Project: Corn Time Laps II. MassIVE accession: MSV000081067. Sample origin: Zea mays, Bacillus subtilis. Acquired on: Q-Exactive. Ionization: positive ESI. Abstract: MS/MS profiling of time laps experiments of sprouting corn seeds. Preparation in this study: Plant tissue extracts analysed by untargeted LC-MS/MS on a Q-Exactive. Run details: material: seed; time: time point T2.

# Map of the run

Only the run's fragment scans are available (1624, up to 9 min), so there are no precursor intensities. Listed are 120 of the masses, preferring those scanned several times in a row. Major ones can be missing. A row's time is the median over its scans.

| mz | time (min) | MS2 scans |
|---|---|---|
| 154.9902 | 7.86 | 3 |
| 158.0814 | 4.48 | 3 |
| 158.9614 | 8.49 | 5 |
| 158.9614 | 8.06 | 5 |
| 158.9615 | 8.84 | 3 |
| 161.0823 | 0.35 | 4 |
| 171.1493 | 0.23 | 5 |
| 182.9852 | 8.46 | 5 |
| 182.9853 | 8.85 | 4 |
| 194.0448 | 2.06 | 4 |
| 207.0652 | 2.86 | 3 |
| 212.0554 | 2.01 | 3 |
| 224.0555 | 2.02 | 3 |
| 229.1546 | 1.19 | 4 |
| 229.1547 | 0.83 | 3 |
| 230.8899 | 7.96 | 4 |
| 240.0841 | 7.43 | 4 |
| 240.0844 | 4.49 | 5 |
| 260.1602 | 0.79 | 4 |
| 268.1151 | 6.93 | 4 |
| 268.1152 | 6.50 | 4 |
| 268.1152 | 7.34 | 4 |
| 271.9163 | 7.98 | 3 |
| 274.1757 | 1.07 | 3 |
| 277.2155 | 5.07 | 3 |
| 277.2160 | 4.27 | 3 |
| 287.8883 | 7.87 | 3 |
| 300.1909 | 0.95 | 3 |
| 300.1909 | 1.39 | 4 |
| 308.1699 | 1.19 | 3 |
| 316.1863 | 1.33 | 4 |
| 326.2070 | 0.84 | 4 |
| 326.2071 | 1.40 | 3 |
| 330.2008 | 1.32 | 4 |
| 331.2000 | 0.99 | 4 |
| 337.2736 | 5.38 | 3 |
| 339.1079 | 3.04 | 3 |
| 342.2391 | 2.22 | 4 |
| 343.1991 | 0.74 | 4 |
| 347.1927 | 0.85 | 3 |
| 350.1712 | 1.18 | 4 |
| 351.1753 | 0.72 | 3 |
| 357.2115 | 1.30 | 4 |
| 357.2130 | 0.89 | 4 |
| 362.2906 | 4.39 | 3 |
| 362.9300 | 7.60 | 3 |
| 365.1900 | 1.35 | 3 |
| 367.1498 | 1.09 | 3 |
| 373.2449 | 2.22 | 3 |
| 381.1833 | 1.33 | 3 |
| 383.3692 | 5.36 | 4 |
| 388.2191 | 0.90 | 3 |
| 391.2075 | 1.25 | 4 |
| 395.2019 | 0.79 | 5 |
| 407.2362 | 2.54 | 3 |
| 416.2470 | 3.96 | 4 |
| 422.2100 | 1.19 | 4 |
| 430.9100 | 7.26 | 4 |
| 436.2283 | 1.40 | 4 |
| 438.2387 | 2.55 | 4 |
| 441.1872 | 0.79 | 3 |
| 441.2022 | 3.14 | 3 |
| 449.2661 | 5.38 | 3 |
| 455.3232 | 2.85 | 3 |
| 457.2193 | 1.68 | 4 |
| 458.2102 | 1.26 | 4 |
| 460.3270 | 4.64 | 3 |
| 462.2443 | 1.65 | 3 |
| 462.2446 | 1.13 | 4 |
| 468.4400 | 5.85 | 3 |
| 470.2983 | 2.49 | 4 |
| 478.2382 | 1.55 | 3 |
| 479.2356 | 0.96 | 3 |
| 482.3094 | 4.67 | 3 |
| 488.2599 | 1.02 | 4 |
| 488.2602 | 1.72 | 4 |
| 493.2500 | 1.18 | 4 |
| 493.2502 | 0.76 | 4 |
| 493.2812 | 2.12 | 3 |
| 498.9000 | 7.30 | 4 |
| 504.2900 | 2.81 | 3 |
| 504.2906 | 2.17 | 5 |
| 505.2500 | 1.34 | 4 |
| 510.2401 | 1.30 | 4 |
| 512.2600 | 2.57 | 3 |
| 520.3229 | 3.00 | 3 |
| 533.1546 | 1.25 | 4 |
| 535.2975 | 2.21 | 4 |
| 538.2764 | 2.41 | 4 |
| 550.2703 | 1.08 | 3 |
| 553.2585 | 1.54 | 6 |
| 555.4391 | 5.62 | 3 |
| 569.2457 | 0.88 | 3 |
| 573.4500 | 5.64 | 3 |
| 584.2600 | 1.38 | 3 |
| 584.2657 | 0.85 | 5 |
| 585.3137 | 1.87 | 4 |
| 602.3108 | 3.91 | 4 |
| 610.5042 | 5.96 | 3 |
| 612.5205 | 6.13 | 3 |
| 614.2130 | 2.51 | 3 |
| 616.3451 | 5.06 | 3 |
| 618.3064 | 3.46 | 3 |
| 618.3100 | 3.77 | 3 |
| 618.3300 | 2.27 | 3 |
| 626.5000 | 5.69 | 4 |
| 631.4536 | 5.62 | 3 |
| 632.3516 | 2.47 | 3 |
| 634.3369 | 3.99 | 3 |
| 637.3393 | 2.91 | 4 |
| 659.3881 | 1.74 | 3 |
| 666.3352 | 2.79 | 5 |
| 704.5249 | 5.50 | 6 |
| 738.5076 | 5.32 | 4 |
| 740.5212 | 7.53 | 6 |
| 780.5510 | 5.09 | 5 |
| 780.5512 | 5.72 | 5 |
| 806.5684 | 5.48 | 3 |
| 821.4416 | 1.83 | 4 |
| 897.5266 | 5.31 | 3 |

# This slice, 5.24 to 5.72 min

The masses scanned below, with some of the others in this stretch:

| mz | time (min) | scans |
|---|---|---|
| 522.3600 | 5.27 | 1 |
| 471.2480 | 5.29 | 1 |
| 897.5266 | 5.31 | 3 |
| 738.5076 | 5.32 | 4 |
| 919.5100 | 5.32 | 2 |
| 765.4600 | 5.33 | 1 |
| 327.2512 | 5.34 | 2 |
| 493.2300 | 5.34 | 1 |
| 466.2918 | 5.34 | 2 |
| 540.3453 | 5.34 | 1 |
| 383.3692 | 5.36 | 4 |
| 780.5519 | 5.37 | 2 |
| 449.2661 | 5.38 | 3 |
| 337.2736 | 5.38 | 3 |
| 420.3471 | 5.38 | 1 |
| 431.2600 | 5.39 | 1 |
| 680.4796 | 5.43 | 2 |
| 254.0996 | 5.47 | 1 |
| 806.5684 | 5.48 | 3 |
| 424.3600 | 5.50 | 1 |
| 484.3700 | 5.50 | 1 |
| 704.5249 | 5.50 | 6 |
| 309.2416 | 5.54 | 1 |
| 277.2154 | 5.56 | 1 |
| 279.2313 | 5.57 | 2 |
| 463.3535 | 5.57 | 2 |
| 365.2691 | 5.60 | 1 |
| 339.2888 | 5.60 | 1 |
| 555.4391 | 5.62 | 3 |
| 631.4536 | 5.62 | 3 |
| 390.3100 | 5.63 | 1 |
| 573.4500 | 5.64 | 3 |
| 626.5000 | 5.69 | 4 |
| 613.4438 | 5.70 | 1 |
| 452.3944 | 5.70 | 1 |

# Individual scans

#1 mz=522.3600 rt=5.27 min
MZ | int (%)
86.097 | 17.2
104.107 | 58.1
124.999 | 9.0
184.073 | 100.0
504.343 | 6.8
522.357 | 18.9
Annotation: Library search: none. Ranked ion formulas (unconfirmed): C33H48NO4+ 0.08. By mass alone: 104.107 C5H14NO+, 86.097 C5H12N+. Often a marker: 104.107 (choline); isomers are possible.

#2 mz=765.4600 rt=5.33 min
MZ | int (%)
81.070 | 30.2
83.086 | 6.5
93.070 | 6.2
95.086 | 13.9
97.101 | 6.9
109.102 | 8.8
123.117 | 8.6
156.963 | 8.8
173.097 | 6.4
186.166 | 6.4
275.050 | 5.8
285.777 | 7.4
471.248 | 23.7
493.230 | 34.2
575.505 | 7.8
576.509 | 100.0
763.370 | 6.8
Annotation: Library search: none. No formula scored well. By mass alone: 123.117 C9H15+, 109.102 C8H13+, 97.101 C7H13+, 95.086 C7H11+, 93.070 C7H9+, 83.086 C6H11+, 81.070 C6H9+.

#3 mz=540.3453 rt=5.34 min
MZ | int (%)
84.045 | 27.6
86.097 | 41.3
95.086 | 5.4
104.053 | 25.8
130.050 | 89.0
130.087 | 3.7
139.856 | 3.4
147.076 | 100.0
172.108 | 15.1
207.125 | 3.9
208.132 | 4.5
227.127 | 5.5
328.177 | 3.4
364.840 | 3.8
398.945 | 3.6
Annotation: Likely formula C28H49N3O5S ([M+H]+, ion C28H50N3O5S+). Likely class: Carboxylic acids and derivatives.
Candidates for C28H49N3O5S [M+H]+, with the chance of each: CCCCCC=CCC=CCCCCCCCC(=O)NC(CCSC)C(=O)NC(CCC(N)=O)C(=O)O (in silico), p=0.21; none of these, p=0.79
Assigned peaks: 227.127 C12H19O4+; 208.132 C12H18NO2+; 172.108 C7H14N3O2+; 147.076 C5H11N2O3+; 130.050 C5H8NO3+; 104.053 C4H10NS+; 95.086 C7H11+; 86.097 C5H12N+; 84.045 C4H6NO+

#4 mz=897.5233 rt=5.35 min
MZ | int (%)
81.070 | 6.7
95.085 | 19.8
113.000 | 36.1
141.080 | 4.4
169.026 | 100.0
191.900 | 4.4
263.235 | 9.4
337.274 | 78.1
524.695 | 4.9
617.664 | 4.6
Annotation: Likely formula C22H41O7P ([2M+H]+, ion C44H83O14P2+). This ion alone may not settle the call.
Assigned peaks: 337.274 C21H37O3+; 263.235 C18H31O+; 169.026 C4H10O5P+; 113.000 CH6O4P+; 95.085 C7H11+; 81.070 C6H9+

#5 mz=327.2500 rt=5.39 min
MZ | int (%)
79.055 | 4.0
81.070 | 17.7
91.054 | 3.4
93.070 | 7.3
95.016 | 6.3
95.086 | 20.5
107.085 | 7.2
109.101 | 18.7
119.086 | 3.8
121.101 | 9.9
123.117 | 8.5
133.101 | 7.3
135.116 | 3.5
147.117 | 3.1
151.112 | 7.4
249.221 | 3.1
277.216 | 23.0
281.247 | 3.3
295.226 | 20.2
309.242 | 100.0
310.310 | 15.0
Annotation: Likely formula C19H34O4 ([M+H]+, ion C19H35O4+).
Assigned peaks: 309.242 C19H33O3+; 295.226 C18H31O3+; 277.216 C18H29O2+; 151.112 C10H15O+; 133.101 C10H13+; 123.117 C9H15+; 121.101 C9H13+; 109.101 C8H13+; 107.085 C8H11+; 95.086 C7H11+; 93.070 C7H9+; 81.070 C6H9+; 79.055 C6H7+

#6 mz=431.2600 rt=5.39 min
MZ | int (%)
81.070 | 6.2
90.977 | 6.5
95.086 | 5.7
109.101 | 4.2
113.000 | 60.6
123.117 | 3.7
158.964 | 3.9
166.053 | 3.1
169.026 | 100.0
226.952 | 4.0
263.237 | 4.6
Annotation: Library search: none. No formula scored well. By mass alone: 95.086 C7H11+, 81.070 C6H9+.

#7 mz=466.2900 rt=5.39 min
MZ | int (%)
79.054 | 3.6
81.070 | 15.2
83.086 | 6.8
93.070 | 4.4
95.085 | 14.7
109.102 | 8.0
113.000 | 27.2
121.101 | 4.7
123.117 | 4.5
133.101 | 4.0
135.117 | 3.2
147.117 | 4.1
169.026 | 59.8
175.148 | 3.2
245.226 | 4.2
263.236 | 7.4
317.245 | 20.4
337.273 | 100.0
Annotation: Comes out with scan 4, and the two masses fit one molecule, C22H41O7P, as [2M+H]+ there and [M+NH4]+ here. [M+NH4]+ of C22H41O7P; a weak lead is CCCCCC=CCC=CCCCCCCCC(=O)OCC(O)COP(=O)(O)OC or something close to it. Likely class: Glycerophospholipids.
Assigned peaks: 337.273 C21H37O3+; 263.236 C18H31O+; 245.226 C18H29+; 169.026 C4H10O5P+; 147.117 C11H15+; 133.101 C10H13+; 123.117 C9H15+; 121.101 C9H13+; 113.000 CH6O4P+; 109.102 C8H13+; 95.085 C7H11+; 93.070 C7H9+; 83.086 C6H11+; 81.070 C6H9+

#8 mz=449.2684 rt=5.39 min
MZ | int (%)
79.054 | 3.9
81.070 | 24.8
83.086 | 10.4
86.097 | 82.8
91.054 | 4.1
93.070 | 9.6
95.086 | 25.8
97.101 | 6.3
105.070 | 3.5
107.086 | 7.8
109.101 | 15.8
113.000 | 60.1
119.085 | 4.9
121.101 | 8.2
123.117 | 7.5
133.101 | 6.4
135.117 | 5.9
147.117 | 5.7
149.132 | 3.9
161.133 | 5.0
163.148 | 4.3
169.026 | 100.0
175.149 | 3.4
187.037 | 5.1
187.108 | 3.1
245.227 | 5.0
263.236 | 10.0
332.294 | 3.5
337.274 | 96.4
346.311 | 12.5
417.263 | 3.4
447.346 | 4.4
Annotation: Comes out with scan 7, and the two masses fit one molecule, C22H41O7P, as [M+NH4]+ there and [M+H]+ here. Without that clue: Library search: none. No formula scored well. By mass alone: 147.117 C11H15+, 135.117 C10H15+, 133.101 C10H13+, 123.117 C9H15+, 121.101 C9H13+, 109.101 C8H13+, 107.086 C8H11+, 97.101 C7H13+, 95.086 C7H11+, 93.070 C7H9+, 86.097 C5H12N+, 83.086 C6H11+, 81.070 C6H9+. Often a marker: 86.097 (leucine or isoleucine immonium); isomers are possible.

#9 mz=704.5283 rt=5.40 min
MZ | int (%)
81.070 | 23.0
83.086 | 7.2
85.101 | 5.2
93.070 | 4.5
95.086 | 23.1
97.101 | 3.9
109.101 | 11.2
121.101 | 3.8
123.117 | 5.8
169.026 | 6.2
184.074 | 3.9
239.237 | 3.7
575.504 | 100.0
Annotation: [M+NH4]+ of C38H71O8P; a weak lead is CCCCCC=CCC=CCCCCCCCC(=O)OC(COC(=O)CCCCCCCCCCCCCCC)COP(=O)(O)OC or something close to it. Likely class: Glycerophospholipids.
Assigned peaks: 575.504 C37H67O4+; 169.026 C4H10O5P+; 123.117 C9H15+; 109.101 C8H13+; 95.086 C7H11+; 93.070 C7H9+; 85.101 C6H13+; 83.086 C6H11+; 81.070 C6H9+

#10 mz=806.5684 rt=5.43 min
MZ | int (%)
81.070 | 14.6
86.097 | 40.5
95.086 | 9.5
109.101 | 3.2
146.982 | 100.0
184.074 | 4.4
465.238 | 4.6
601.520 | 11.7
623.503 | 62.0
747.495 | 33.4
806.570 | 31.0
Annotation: Likely formula C44H82NO8P ([M+Na]+, ion C44H82NNaO8P+). Likely class: Glycerophospholipids.
Assigned peaks: 806.570 precursor; 747.495 C41H73NaO8P+; 465.238 C23H39NaO6P+; 146.982 C2H5NaO4P+; 95.086 C7H11+; 86.097 C5H12N+; 81.070 C6H9+

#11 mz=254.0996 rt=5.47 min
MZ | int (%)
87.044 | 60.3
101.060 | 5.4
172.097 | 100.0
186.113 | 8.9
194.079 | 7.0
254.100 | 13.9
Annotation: [M+Na]+ of C10H17NO5; best candidate, uncertain: 2-[acetyl(2-acetyloxyethyl)amino]ethyl acetate, CC(=O)OCCN(CCOC(C)=O)C(C)=O. Likely class: Carboxylic acids and derivatives.
Candidates for C10H17NO5 [M+Na]+, with the chance of each: 2-[acetyl(2-acetyloxyethyl)amino]ethyl acetate, CC(=O)OCCN(CCOC(C)=O)C(C)=O, p=0.65; none of these, p=0.35
Assigned peaks: 254.100 precursor; 194.079 C8H13NNaO3+; 186.113 C9H16NO3+; 172.097 C8H14NO3+; 101.060 C5H9O2+; 87.044 C4H7O2+

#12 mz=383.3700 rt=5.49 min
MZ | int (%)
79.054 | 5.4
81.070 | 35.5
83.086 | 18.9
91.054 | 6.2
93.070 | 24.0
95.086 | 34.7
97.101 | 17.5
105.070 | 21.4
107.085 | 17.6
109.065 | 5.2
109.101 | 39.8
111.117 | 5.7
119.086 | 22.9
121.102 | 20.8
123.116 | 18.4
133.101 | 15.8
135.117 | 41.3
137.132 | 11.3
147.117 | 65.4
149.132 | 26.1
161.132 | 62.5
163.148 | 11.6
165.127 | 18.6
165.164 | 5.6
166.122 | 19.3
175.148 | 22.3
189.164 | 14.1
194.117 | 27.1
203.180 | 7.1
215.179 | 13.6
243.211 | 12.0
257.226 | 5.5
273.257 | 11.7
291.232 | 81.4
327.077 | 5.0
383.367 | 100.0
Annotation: The ion is C28H47+. Likely class: Steroids and steroid derivatives.
Assigned peaks: 383.367 precursor; 273.257 C20H33+; 257.226 C19H29+; 243.211 C18H27+; 215.179 C16H23+; 203.180 C15H23+; 189.164 C14H21+; 175.148 C13H19+; 165.164 C12H21+; 163.148 C12H19+; 161.132 C12H17+; 149.132 C11H17+; 147.117 C11H15+; 137.132 C10H17+; 135.117 C10H15+; 133.101 C10H13+; 123.116 C9H15+; 121.102 C9H13+; 119.086 C9H11+; 111.117 C8H15+; 109.101 C8H13+; 107.085 C8H11+; 105.070 C8H9+; 97.101 C7H13+; 95.086 C7H11+; 93.070 C7H9+; 91.054 C7H7+; 83.086 C6H11+; 81.070 C6H9+; 79.054 C6H7+

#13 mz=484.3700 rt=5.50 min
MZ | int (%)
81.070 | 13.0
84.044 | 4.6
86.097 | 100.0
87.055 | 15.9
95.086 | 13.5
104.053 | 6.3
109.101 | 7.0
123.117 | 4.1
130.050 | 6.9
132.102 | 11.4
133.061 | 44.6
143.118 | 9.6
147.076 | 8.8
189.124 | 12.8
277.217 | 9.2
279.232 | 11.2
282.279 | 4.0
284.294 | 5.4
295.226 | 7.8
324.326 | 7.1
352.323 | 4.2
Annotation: Likely formula C26H49N3O5 ([M+H]+, ion C26H50N3O5+). A better scan would help confirm this.
Assigned peaks: 352.323 C22H42NO2+; 324.326 C21H42NO+; 295.226 C18H31O3+; 284.294 C18H38NO+; 279.232 C18H31O2+; 277.217 C18H29O2+; 189.124 C8H17N2O3+; 147.076 C5H11N2O3+; 143.118 C7H15N2O+; 133.061 C4H9N2O3+; 132.102 C6H14NO2+; 130.050 C5H8NO3+; 123.117 C9H15+; 109.101 C8H13+; 95.086 C7H11+; 87.055 C3H7N2O+; 86.097 C5H12N+; 84.044 C4H6NO+; 81.070 C6H9+

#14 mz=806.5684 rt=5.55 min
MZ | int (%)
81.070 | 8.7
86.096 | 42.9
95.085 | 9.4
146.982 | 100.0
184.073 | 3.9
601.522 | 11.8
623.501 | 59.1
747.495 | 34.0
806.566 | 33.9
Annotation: Likely formula C44H82NO8P ([M+Na]+, ion C44H82NNaO8P+). Likely class: Glycerophospholipids.
Assigned peaks: 806.566 precursor; 747.495 C41H73NaO8P+; 146.982 C2H5NaO4P+; 95.085 C7H11+; 86.096 C5H12N+; 81.070 C6H9+

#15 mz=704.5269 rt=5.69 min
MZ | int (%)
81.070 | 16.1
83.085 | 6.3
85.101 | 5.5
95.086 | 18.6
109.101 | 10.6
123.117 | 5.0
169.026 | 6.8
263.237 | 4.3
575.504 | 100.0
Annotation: [M+NH4]+ of C38H71O8P; a weak lead is CCCCCC=CCC=CCCCCCCCC(=O)OC(COC(=O)CCCCCCCCCCCCCCC)COP(=O)(O)OC or something close to it. Likely class: Glycerophospholipids.
Assigned peaks: 575.504 C37H67O4+; 263.237 C18H31O+; 169.026 C4H10O5P+; 123.117 C9H15+; 109.101 C8H13+; 95.086 C7H11+; 85.101 C6H13+; 83.085 C6H11+; 81.070 C6H9+

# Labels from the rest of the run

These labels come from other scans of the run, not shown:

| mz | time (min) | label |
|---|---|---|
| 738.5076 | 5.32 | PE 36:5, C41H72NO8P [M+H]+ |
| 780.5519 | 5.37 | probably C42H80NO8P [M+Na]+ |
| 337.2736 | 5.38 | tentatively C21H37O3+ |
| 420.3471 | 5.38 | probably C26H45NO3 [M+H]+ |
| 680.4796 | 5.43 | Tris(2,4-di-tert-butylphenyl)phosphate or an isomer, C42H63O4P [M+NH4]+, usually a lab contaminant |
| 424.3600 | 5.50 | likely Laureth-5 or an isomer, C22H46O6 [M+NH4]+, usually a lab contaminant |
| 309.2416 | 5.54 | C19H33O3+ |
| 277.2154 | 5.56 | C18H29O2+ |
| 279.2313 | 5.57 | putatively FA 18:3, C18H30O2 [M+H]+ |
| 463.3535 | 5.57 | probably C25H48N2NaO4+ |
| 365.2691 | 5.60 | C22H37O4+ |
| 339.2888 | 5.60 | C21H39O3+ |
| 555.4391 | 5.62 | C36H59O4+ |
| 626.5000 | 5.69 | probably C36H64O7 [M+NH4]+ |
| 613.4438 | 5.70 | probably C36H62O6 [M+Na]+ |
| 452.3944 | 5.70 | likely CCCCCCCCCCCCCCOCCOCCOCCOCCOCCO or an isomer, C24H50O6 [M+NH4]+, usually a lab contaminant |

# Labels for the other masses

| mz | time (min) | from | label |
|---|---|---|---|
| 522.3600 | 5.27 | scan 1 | unlabelled |
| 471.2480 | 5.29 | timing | probably [M+Na]+ of the molecule that gives 466.2918 (tentatively CCCCCC=CCC=CCCCCCCCC(=O)OCC(O)COP(=O)(O)OC or an isomer) |
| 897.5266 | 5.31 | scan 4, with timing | probably [2M+H]+ of the molecule that gives 466.2918 (tentatively CCCCCC=CCC=CCCCCCCCC(=O)OCC(O)COP(=O)(O)OC or an isomer) |
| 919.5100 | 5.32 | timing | probably [2M+Na]+ of the molecule that gives 466.2918 (tentatively CCCCCC=CCC=CCCCCCCCC(=O)OCC(O)COP(=O)(O)OC or an isomer) |
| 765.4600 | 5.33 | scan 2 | unlabelled |
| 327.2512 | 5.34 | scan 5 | probably C19H34O4 [M+H]+ |
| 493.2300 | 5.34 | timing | probably [M+2Na-H]+ of the molecule that gives 466.2918 (tentatively CCCCCC=CCC=CCCCCCCCC(=O)OCC(O)COP(=O)(O)OC or an isomer) |
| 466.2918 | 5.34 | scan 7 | tentatively CCCCCC=CCC=CCCCCCCCC(=O)OCC(O)COP(=O)(O)OC or an isomer, C22H41O7P [M+NH4]+ |
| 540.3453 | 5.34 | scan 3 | probably C28H49N3O5S [M+H]+ |
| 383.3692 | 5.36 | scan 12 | C28H47+ |
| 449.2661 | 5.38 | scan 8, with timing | probably [M+H]+ of the molecule that gives 466.2918 (tentatively CCCCCC=CCC=CCCCCCCCC(=O)OCC(O)COP(=O)(O)OC or an isomer) |
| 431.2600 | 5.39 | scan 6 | unlabelled |
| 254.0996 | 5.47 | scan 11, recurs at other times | tentatively 2-[acetyl(2-acetyloxyethyl)amino]ethyl acetate, C10H17NO5 [M+Na]+, usually a lab contaminant (perhaps background, or a peak's tail) |
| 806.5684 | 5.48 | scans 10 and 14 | probably C44H82NO8P [M+Na]+ |
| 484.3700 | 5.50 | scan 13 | probably C26H49N3O5 [M+H]+ |
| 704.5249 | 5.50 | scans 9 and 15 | tentatively CCCCCC=CCC=CCCCCCCCC(=O)OC(COC(=O)CCCCCCCCCCCCCCC)COP(=O)(O)OC or an isomer, C38H71O8P [M+NH4]+ |
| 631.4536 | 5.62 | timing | probably [M+Na]+ of the molecule that gives 626.5000 (C36H64O7) |
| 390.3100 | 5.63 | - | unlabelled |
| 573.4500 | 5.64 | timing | probably [M+H-2H2O]+ of the molecule that gives 626.5000 (C36H64O7) |

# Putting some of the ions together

- At 5.34 min, 6 masses probably come from one molecule, tentatively CCCCCC=CCC=CCCCCCCCC(=O)OCC(O)COP(=O)(O)OC or an isomer (C22H41O7P): 466.2918 [M+NH4]+, 449.2661 [M+H]+, 471.2480 [M+Na]+, 493.2300 [M+2Na-H]+, 897.5266 [2M+H]+ and 919.5100 [2M+Na]+.
- At 5.69 min, 3 masses probably come from one molecule, C36H64O7: 626.5000 [M+NH4]+, 631.4536 [M+Na]+ and 573.4500 [M+H-2H2O]+.